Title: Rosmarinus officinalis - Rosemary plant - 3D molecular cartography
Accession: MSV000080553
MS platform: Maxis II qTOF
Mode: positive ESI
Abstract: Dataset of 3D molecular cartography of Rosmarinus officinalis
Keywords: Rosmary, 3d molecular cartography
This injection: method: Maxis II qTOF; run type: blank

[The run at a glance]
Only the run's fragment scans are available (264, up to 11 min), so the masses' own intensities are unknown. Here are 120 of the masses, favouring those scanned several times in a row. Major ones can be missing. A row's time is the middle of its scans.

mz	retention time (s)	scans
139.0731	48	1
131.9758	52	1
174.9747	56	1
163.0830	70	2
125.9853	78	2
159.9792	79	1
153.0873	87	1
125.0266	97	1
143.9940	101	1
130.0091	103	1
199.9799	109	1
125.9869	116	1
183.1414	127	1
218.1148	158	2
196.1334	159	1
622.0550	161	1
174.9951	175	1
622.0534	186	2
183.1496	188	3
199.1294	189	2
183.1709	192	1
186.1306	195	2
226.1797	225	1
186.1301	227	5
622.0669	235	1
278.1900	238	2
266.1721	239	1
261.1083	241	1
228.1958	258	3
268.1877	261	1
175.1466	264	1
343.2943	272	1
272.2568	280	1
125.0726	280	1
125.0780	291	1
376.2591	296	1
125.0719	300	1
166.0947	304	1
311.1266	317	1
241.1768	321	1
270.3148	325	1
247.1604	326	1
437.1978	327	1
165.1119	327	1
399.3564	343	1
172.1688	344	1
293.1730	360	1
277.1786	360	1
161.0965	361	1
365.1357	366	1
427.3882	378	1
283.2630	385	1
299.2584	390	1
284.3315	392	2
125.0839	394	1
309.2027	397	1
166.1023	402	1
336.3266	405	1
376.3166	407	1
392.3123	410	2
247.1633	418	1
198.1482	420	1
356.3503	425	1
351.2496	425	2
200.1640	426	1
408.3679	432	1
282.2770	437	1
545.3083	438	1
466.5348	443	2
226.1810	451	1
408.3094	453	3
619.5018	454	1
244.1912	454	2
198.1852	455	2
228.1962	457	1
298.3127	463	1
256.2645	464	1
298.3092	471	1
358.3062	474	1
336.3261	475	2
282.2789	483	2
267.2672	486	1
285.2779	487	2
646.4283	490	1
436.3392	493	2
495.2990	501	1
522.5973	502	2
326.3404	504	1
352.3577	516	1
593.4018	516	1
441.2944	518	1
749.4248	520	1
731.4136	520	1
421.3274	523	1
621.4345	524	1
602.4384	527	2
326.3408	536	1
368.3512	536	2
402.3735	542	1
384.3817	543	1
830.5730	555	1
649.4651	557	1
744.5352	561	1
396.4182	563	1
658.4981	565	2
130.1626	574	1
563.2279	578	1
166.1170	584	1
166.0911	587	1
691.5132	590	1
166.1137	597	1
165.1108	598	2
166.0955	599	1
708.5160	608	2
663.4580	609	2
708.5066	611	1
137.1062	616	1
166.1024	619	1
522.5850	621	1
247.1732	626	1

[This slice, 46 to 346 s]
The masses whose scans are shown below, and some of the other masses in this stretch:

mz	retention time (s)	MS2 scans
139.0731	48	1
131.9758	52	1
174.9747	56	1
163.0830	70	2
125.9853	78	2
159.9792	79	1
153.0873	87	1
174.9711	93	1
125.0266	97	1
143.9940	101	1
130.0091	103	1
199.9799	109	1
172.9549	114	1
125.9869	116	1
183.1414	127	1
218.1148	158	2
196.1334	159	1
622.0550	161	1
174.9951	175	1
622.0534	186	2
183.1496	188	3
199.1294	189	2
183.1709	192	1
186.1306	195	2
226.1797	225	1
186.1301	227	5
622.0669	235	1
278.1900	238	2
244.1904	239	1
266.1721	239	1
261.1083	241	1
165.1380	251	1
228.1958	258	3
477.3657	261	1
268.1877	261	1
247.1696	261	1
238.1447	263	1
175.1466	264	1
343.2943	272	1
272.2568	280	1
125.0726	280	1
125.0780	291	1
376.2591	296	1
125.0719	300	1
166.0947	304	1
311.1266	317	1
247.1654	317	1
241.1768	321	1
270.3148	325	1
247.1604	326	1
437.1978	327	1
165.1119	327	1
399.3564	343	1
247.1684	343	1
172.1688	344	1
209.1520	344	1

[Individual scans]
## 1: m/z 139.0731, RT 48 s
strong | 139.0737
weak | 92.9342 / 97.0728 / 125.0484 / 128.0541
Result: Ion formula probably C6H12NaO2+.

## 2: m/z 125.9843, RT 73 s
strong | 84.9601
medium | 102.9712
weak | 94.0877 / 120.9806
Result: Reads as calcium adduct ion (CaC3H4NO2+). (p = 0.89)

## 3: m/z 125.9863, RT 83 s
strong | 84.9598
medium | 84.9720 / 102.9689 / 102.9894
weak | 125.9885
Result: Ion formula probably C3H6Cl2N+. This scan alone may not settle the call. (p = 0.71)

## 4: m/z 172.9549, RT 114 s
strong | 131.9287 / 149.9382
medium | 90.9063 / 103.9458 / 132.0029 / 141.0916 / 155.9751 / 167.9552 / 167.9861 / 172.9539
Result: Reads as inorganic or metal-containing ion. (p = 0.80)

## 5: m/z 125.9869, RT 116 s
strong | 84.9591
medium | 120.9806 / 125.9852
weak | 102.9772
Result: Reads as inorganic or metal-containing ion. (p = 0.80)

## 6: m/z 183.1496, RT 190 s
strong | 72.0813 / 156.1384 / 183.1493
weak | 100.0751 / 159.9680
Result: Likely formula C10H18N2O ([M+H]+, ion C10H19N2O+). (p = 0.99)

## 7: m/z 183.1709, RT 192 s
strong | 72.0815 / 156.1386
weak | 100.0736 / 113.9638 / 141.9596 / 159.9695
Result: No formula scored well. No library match.

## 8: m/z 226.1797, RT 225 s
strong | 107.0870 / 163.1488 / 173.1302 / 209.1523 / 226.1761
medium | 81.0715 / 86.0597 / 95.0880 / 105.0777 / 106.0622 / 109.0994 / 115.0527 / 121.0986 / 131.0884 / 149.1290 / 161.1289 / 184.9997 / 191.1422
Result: Mass differences fit NH3 to 209.1523, H2O + NH3 to 191.1422. Fragments with one fitting formula: 163.1488 C12H19+, 86.0597 C4H8NO+. No formula scored well. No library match.

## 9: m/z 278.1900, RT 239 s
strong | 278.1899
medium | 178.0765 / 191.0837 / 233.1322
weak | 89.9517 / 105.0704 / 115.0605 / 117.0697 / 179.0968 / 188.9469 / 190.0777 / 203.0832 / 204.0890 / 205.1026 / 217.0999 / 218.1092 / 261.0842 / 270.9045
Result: The ion is C20H24N+. (p = 1.00)

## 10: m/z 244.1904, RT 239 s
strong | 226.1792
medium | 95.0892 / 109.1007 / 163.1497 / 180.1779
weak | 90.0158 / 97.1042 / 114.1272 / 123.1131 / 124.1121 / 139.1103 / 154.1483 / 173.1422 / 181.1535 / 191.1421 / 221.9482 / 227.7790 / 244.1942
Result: Mass differences fit H2O to 226.1792. [M+H]+ of C13H25NO3; a weak lead is N-Undecanoylglycine, CCCCCCCCCCC(=O)NCC(=O)O or something close to it. (p = 0.52)

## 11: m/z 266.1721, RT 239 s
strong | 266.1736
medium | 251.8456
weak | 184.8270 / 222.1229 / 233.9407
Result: Elutes with scan 10, and the two masses fit one molecule, C13H25NO3, as [M+H]+ there and [M+Na]+ here. That would make the ion C13H25NNaO3+.

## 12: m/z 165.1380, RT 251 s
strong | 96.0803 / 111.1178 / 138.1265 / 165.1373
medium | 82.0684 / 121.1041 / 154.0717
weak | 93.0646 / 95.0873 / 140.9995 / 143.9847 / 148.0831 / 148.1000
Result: Likely formula C10H16N2 ([M+H]+, ion C10H17N2+). (p = 0.94)

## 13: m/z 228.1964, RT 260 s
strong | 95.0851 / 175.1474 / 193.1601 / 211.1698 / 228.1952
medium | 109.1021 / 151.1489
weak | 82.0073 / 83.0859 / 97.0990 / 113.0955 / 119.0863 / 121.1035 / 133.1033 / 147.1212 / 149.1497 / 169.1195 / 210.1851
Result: Mass differences fit NH3 to 211.1698, H2O + NH3 to 193.1601. The ion is C13H26NO2+. (p = 1.00) Class: Fatty Acyls.

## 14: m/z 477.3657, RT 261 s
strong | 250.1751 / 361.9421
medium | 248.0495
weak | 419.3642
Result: The ion is C26H50N2NaO4+. Another ion of the same compound would help confirm this. Some main peaks are unassigned, so the spectrum may be mixed.

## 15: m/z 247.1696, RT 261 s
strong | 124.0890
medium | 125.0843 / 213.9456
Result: Ion formula probably C16H23O2+. This scan alone may not settle the call. (p = 0.64)

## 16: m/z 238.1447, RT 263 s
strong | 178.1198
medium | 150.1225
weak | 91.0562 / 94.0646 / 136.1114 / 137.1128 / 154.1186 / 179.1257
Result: Fragments with one fitting formula: 136.1114 C9H14N+, 94.0646 C6H8N+. No formula scored well. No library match.

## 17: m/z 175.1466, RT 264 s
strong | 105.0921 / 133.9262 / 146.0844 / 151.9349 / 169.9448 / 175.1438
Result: Ion formula probably C13H19+. May be an in-source fragment.

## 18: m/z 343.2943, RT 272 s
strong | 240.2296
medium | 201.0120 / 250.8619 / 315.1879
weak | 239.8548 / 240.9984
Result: Ion formula probably C19H39N2O3+. This scan alone may not settle the call. Some main peaks are unassigned, so the spectrum may be mixed.

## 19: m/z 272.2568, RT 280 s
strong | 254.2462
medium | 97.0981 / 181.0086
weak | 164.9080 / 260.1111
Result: Mass differences fit H2O to 254.2462. Formula candidates: C16H34NO2+, score 0.81. The first would be C16H33NO2 as [M+H]+. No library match.

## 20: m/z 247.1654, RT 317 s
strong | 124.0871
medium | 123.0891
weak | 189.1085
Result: The ion is C12H19N6+. This scan alone may not settle the call. (p = 0.91)

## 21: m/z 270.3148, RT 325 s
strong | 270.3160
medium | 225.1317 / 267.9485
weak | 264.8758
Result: The ion is C18H40N+.

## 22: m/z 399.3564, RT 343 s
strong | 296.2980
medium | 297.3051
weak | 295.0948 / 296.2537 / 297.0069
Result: Ion formula probably C23H47N2O3+. Some main peaks are unassigned, so the spectrum may be mixed.

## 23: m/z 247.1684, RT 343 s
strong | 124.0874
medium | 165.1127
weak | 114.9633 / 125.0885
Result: The ion is C12H19N6+. (p = 0.92)

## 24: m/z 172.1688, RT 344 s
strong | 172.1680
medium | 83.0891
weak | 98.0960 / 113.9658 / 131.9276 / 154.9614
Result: Likely formula C10H21NO ([M+H]+, ion C10H22NO+).

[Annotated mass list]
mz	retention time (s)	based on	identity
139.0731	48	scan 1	tentatively C6H12NaO2+
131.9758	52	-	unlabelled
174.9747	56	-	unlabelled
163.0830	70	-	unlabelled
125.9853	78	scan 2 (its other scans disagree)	probably a calcium adduct ion
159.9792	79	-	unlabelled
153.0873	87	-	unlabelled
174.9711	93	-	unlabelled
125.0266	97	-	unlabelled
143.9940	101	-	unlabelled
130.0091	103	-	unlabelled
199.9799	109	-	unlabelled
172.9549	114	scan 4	probably an inorganic or metal-containing ion
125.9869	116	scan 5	probably an inorganic or metal-containing ion
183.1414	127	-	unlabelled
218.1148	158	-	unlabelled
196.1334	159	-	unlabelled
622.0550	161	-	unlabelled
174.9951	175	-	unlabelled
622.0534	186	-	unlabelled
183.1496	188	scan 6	probably C10H18N2O [M+H]+
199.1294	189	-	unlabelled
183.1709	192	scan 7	unlabelled
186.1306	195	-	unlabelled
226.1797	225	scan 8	unlabelled
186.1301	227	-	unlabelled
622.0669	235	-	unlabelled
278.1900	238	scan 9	C20H24N+
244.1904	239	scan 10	tentatively N-Undecanoylglycine or an isomer, C13H25NO3 [M+H]+
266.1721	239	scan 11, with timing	probably [M+Na]+ of the molecule that gives 244.1904 (tentatively N-Undecanoylglycine or an isomer)
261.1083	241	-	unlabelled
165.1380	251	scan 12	probably C10H16N2 [M+H]+
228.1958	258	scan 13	C13H26NO2+
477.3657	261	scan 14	probably C26H50N2NaO4+ (the spectrum may be mixed)
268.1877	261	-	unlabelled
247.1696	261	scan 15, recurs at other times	tentatively C16H23O2+ (perhaps background, or a peak's tail)
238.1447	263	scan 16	unlabelled
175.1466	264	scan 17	tentatively C13H19+
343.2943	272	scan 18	tentatively C19H39N2O3+ (the spectrum may be mixed)
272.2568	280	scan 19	unlabelled
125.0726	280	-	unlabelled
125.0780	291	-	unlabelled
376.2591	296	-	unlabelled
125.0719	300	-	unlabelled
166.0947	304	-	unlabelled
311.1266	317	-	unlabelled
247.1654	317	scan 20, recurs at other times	probably C12H19N6+ (perhaps background, or a peak's tail)
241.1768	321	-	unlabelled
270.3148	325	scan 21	probably C18H40N+
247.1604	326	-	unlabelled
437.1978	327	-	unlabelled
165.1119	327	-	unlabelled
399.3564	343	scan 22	tentatively C23H47N2O3+ (the spectrum may be mixed)
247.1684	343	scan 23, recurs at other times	C12H19N6+ (perhaps background, or a peak's tail)
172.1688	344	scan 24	probably C10H21NO [M+H]+
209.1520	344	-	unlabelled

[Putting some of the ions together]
- At 239 s, 2 masses probably come from one molecule, tentatively N-Undecanoylglycine or an isomer (C13H25NO3): 244.1904 [M+H]+ and 266.1721 [M+Na]+.